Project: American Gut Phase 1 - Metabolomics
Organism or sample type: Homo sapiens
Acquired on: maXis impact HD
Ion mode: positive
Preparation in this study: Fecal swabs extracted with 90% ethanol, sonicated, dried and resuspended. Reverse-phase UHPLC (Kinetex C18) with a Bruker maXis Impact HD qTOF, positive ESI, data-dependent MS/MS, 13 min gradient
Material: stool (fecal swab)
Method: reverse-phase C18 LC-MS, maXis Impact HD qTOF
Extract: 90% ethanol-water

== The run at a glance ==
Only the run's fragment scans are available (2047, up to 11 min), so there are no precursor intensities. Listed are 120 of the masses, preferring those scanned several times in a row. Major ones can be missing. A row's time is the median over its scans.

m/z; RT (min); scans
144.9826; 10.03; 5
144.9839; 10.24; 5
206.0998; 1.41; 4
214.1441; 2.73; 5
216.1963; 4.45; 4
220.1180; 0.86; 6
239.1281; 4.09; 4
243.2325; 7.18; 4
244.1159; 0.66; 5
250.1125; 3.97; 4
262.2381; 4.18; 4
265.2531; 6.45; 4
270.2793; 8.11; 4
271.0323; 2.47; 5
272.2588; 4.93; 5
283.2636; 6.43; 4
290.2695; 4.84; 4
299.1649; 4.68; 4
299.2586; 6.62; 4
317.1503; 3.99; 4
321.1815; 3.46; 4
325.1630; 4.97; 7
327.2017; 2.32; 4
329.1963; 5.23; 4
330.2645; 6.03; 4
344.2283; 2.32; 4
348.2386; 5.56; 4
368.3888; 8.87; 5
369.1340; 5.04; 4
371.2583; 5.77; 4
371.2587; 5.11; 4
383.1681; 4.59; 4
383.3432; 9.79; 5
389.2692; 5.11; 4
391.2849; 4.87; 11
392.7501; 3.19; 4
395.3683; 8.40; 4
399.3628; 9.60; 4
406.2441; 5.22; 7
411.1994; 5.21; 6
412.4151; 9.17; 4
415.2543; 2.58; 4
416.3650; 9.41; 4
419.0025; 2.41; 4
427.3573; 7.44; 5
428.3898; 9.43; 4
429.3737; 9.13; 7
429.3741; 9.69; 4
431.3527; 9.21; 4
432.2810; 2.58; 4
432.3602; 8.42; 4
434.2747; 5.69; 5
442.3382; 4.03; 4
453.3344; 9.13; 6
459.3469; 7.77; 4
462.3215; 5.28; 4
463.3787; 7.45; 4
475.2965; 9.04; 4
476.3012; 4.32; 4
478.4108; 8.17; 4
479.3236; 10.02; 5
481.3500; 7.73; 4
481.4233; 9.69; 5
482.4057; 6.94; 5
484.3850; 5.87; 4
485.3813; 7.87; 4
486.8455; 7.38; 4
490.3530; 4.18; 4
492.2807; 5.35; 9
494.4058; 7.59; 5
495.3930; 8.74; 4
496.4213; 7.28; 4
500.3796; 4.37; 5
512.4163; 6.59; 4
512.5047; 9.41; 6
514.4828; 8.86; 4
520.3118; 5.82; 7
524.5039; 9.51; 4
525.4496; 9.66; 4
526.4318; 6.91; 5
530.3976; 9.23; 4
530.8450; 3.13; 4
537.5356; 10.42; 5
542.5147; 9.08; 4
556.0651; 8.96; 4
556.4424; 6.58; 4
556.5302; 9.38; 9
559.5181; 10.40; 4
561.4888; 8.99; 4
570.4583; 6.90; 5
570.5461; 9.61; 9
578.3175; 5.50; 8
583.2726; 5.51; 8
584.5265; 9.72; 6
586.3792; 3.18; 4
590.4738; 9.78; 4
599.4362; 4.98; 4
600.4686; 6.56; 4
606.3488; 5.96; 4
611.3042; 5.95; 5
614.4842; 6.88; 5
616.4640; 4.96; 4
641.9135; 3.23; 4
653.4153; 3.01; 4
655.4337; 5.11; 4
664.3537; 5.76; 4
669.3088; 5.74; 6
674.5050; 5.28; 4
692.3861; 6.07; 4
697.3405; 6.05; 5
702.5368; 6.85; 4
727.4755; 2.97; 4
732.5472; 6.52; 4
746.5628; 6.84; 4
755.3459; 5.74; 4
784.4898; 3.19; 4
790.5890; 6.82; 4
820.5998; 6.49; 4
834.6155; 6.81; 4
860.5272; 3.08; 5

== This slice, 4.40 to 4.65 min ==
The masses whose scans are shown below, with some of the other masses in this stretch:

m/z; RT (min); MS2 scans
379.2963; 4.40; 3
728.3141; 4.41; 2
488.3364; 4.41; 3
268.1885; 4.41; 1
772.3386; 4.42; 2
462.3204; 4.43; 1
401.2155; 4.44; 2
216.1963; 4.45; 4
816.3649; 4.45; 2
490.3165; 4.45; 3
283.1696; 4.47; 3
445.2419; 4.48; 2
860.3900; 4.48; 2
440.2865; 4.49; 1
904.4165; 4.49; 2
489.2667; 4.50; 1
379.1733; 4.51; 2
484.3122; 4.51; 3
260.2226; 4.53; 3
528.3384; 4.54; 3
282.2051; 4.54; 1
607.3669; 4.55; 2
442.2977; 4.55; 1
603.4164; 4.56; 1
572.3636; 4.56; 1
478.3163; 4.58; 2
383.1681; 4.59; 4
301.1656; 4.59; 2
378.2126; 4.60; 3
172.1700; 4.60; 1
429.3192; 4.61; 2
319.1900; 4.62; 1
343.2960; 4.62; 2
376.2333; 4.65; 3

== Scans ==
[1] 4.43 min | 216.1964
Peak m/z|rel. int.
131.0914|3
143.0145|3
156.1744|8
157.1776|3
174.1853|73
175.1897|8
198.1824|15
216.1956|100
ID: C12H26NO2+; most likely C12H25NO2 as [M+H]+. No structure assigned. A better scan would help confirm this. (p = 0.90).
Peaks: 216.1956 precursor; 174.1853 C10H24NO+ (loss of C2H2O); 156.1744 C10H22N+ (loss of C2H4O2)
Structure candidates for C12H25NO2 [M+H]+, most likely first: CC(=O)NCCCCCCCCCCO (in silico) 0.09; CCCCCCCCN(CCO)C(C)=O (in silico) 0.05; not listed 0.86

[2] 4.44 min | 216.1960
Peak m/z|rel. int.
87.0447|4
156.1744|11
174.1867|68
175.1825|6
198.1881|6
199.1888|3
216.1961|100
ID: Composition C12H26NO2+; not identified further. A better scan would help confirm this.

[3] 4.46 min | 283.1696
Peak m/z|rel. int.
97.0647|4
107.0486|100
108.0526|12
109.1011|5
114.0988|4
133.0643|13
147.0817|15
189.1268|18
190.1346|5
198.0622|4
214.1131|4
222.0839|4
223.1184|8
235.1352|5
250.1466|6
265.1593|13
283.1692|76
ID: Composition C19H23O2+; not identified further. A better scan would help confirm this. (p = 0.91).
Peaks: 283.1692 precursor; 265.1593 C19H21O+ (loss of H2O); 189.1268 C13H17O+ (loss of C6H6O); 133.0643 C9H9O+; 109.1011 C8H13+; 107.0486 C7H7O+; 97.0647 C6H9O+
Structure candidates, most likely first: Androsta-1, 4, 6-triene-3, 17-dione, CC12C=CC(=O)C=C1C=CC1C2CCC2(C)C(=O)CCC12 as [M+H]+ 0.36; CC12C=CC(=O)C=C1CCC1C2=CCC2(C)C(=O)CCC12 as [M+H]+ 0.11; Testolactone, CC12CCC3C(CCC4=CC(=O)C=CC43C)C1CCC(=O)O2 as [M+H-H2O]+ 0.04; not listed 0.49

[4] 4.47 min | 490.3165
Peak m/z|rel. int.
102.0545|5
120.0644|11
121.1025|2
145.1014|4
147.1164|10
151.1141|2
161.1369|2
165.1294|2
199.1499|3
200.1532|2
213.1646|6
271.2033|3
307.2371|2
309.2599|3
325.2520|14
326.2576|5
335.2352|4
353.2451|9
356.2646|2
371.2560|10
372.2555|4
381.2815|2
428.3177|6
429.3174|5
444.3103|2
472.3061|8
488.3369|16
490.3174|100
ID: Composition C28H44NO6+; not identified further. (p = 0.99).
Peaks: 490.3174 precursor; 472.3061 C28H42NO5+ (loss of H2O); 444.3103 C27H42NO4+ (loss of CH2O2); 428.3177 C27H42NO3+ (loss of CH2O3); 371.2560 C24H35O3+; 353.2451 C24H33O2+; 325.2520 C23H33O+; 213.1646 C16H21+; 147.1164 C11H15+; 145.1014 C11H13+; 120.0644 C4H10NO3+; 102.0545 C4H8NO2+

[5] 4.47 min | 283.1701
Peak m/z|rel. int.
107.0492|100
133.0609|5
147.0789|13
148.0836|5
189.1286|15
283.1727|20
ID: Best ion formula, uncertain: C19H23O2+. A better scan would help confirm this. (p = 0.79).
Peaks: 107.0492 C7H7O+
Structure candidates, most likely first: Androsta-1, 4, 6-triene-3, 17-dione, CC12C=CC(=O)C=C1C=CC1C2CCC2(C)C(=O)CCC12 as [M+H]+ 0.32; CC12C=CC(=O)C=C1CCC1C2=CCC2(C)C(=O)CCC12 as [M+H]+ 0.10; Testolactone, CC12CCC3C(CCC4=CC(=O)C=CC43C)C1CCC(=O)O2 as [M+H-H2O]+ 0.03; not listed 0.55

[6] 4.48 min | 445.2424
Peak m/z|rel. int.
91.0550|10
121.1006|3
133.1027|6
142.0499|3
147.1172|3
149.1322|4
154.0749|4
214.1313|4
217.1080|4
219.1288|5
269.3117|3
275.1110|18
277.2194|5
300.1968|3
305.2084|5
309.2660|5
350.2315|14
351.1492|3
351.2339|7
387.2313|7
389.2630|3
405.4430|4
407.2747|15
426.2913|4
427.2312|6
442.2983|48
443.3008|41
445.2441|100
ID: Neutral losses: H2O to 427.2312. Small ions: 149.1322 C11H17+, 147.1172 C11H15+, 142.0499 C6H8NO3+, 121.1006 C9H13+, 91.0550 C7H7+. Commonly read as 91.0550 (benzyl or tropylium), though other structures fit.

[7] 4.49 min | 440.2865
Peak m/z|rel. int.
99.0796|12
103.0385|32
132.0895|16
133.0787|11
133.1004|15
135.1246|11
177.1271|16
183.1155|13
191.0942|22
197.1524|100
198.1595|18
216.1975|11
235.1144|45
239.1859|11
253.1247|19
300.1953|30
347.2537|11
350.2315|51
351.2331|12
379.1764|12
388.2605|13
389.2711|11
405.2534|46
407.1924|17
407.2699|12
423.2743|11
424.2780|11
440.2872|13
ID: Small ions: 103.0385 C4H7O3+.

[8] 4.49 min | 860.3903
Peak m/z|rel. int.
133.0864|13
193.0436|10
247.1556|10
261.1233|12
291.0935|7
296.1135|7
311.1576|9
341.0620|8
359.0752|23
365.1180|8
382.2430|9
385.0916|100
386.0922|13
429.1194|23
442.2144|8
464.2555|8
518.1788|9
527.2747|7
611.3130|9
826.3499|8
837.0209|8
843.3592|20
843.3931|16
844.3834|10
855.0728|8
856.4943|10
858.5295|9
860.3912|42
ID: Neutral losses: NH3 to 843.3592.

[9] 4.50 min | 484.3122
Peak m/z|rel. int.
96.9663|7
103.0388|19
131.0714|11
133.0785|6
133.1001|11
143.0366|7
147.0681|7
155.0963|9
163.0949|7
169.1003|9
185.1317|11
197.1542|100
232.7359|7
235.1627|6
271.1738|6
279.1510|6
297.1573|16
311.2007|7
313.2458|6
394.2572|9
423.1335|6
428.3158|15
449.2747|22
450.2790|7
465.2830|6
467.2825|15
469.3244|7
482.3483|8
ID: Neutral losses: H2O + NH3 to 449.2747. Small ions: 169.1003 C13H13+, 103.0388 C4H7O3+. Candidate ion formulas, none certain: C22H46NO10+, score 0.45.

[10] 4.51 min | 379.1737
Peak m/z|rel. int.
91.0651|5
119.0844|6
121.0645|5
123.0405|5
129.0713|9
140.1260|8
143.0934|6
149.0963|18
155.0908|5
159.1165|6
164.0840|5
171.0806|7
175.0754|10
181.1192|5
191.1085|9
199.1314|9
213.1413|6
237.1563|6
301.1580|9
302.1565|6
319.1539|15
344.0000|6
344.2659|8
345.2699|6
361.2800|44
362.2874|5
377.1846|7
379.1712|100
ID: Best ion formula, uncertain: C18H28NaO7+. A better scan would help confirm this.

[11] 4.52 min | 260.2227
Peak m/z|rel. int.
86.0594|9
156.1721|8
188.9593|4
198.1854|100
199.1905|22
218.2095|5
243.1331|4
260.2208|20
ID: C14H30NO3+; most likely C14H29NO3 as [M+H]+. No structure assigned. A better scan would help confirm this. (p = 0.76).
Peaks: 260.2208 precursor; 198.1854 C12H24NO+ (loss of C2H6O2); 86.0594 C4H8NO+
Structure candidates for C14H29NO3 [M+H]+, most likely first: N-[2-(2-hydroxyethoxy)ethyl]decanamide, CCCCCCCCCC(=O)NCCOCCO 0.14; N-[2-(2-hydroxyethoxy)ethyl]-N-octylacetamide, CCCCCCCCN(CCOCCO)C(C)=O 0.05; N-[3-(2-hydroxyethoxy)propyl]nonanamide, CCCCCCCCC(=O)NCCCOCCO 0.04; not listed 0.77

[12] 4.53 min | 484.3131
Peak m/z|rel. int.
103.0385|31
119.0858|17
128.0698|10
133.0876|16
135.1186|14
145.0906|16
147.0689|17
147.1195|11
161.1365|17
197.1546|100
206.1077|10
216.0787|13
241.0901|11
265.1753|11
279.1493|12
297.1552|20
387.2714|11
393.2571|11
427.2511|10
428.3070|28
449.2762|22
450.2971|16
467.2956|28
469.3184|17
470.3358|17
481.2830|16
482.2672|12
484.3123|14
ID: Neutral losses: H2O + NH3 to 449.2762. Small ions: 119.0858 C9H11+, 103.0385 C4H7O3+.

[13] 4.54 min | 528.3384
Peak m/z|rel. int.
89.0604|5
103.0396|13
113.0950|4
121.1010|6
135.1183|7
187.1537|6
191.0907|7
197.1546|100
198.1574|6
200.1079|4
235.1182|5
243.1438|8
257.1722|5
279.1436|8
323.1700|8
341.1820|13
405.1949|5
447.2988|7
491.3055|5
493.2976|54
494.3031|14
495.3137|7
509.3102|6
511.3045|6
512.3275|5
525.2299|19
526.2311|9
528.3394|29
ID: Small ions: 121.1010 C9H13+, 103.0396 C4H7O3+, 89.0604 C4H9O2+.

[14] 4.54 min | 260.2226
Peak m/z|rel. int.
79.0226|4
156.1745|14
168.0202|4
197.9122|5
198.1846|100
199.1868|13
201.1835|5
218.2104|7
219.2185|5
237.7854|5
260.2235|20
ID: C14H30NO3+; most likely C14H29NO3 as [M+H]+. No structure assigned. A better scan would help confirm this. (p = 0.77).
Peaks: 260.2235 precursor; 218.2104 C12H28NO2+ (loss of C2H2O); 201.1835 C12H25O2+ (loss of C2H5NO); 198.1846 C12H24NO+ (loss of C2H6O2); 156.1745 C10H22N+
Structure candidates for C14H29NO3 [M+H]+, most likely first: N-[2-(2-hydroxyethoxy)ethyl]decanamide, CCCCCCCCCC(=O)NCCOCCO 0.14; N-[2-(2-hydroxyethoxy)ethyl]-N-octylacetamide, CCCCCCCCN(CCOCCO)C(C)=O 0.05; N-[3-(2-hydroxyethoxy)propyl]nonanamide, CCCCCCCCC(=O)NCCCOCCO 0.04; not listed 0.77

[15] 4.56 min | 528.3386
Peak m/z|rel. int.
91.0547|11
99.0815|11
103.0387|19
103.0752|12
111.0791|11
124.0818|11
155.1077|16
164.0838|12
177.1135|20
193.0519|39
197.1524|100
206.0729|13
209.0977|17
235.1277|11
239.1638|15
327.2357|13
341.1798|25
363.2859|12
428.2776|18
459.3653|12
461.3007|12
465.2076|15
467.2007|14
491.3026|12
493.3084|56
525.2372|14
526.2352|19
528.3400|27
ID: Small ions: 103.0387 C4H7O3+, 91.0547 C7H7+.

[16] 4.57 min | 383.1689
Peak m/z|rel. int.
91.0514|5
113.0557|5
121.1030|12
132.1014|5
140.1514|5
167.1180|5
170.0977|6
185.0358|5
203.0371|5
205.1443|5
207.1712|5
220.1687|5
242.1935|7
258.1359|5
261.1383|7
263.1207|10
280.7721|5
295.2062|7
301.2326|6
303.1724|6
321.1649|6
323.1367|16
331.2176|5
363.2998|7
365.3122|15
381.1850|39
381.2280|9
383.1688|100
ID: Best ion formula, uncertain: C17H28NaO8+. A better scan would help confirm this.

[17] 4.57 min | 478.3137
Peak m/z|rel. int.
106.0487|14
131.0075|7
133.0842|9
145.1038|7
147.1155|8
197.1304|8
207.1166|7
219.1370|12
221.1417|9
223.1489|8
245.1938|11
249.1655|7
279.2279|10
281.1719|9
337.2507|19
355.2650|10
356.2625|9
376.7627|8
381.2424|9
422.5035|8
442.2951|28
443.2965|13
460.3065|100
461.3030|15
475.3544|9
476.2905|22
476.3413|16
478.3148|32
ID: Best ion formula, uncertain: C27H44NO6+. A better scan would help confirm this. (p = 0.72).
Peaks: 478.3148 precursor; 460.3065 C27H42NO5+ (loss of H2O); 442.2951 C27H40NO4+ (loss of 2 H2O); 381.2424 C25H33O3+; 337.2507 C24H33O+; 223.1489 C17H19+; 219.1370 C14H19O2+; 207.1166 C16H15+; 106.0487 C3H8NO3+

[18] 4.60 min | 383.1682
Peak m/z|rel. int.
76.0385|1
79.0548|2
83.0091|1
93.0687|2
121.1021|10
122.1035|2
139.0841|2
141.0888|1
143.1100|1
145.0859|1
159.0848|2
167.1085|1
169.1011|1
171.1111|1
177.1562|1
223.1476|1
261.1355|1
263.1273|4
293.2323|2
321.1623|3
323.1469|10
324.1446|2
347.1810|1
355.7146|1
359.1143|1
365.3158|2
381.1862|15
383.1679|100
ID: Best ion formula, uncertain: C17H28NaO8+. A better scan would help confirm this.

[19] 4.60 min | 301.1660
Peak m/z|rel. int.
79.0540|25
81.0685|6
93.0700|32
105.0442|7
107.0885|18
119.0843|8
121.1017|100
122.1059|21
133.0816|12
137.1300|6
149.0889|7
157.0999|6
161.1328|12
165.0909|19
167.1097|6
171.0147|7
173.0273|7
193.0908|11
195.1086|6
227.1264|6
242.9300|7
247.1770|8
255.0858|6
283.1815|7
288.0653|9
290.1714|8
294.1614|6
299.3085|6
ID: C15H25O6+; most likely C15H24O6 as [M+H]+. No structure assigned. A better scan would help confirm this. (p = 0.70).
Peaks: 227.1264 C12H19O4+ (loss of C3H6O2); 165.0909 C10H13O2+; 161.1328 C12H17+; 121.1017 C9H13+; 93.0700 C7H9+; 79.0540 C6H7+

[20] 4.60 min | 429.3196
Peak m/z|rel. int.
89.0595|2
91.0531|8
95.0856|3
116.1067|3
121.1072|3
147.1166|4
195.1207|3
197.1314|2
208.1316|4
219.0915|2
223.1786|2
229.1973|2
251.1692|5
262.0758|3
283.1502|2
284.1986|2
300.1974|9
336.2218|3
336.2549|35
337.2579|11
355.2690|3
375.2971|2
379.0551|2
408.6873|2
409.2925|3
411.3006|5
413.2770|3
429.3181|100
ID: Small ions: 147.1166 C11H15+, 95.0856 C7H11+, 89.0595 C4H9O2+.

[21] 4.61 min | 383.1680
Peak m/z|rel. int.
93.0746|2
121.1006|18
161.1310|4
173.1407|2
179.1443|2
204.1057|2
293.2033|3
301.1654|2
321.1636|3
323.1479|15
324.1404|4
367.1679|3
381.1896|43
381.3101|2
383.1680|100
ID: Best ion formula, uncertain: C17H28NaO8+. A better scan would help confirm this.

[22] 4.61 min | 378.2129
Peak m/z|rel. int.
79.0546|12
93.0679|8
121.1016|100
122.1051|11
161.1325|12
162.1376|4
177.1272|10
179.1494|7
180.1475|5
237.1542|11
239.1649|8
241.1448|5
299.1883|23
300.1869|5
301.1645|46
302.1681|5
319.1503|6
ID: Composition C17H32NO8+; not identified further. A better scan would help confirm this. (p = 0.94).
Peaks: 301.1645 C15H25O6+ (loss of C2H7NO2); 239.1649 C14H23O3+; 177.1272 C12H17O+; 161.1325 C12H17+; 121.1016 C9H13+; 79.0546 C6H7+

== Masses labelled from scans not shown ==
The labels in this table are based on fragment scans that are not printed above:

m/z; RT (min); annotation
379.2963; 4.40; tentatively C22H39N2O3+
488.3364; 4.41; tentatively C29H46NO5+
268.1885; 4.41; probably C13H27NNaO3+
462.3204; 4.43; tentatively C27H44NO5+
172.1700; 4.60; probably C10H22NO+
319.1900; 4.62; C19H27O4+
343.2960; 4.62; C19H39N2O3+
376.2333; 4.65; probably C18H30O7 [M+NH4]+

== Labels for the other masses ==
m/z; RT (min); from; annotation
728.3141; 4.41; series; likely an ethoxylated polymer, in a series with steps of C2H4O
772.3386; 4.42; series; likely an ethoxylated polymer, in a series with steps of C2H4O
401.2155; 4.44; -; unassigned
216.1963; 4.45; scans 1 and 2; probably C12H25NO2 [M+H]+
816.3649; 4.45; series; likely an ethoxylated polymer, in a series with steps of C2H4O
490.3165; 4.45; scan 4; C28H44NO6+
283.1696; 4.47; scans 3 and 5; probably C19H23O2+
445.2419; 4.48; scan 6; unassigned
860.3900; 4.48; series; likely an ethoxylated polymer, in a series with steps of C2H4O
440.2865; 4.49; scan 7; unassigned
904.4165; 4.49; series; likely an ethoxylated polymer, in a series with steps of C2H4O
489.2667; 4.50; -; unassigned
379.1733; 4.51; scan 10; tentatively C18H28NaO7+
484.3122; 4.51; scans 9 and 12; unassigned
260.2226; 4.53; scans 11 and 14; probably C14H29NO3 [M+H]+
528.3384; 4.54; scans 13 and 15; unassigned
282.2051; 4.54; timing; probably [M+Na]+ of the molecule that gives 260.2226 (C14H29NO3)
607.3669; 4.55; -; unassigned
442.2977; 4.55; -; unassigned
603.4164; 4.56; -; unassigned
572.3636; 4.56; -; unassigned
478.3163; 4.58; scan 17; tentatively C27H44NO6+
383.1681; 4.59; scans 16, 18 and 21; tentatively C17H28NaO8+
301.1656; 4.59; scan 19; probably C15H24O6 [M+H]+
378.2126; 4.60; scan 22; probably C17H32NO8+
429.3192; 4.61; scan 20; unassigned

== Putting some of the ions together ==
- At 4.53 min, 2 masses probably come from one molecule, C14H29NO3: 260.2226 [M+H]+ and 282.2051 [M+Na]+.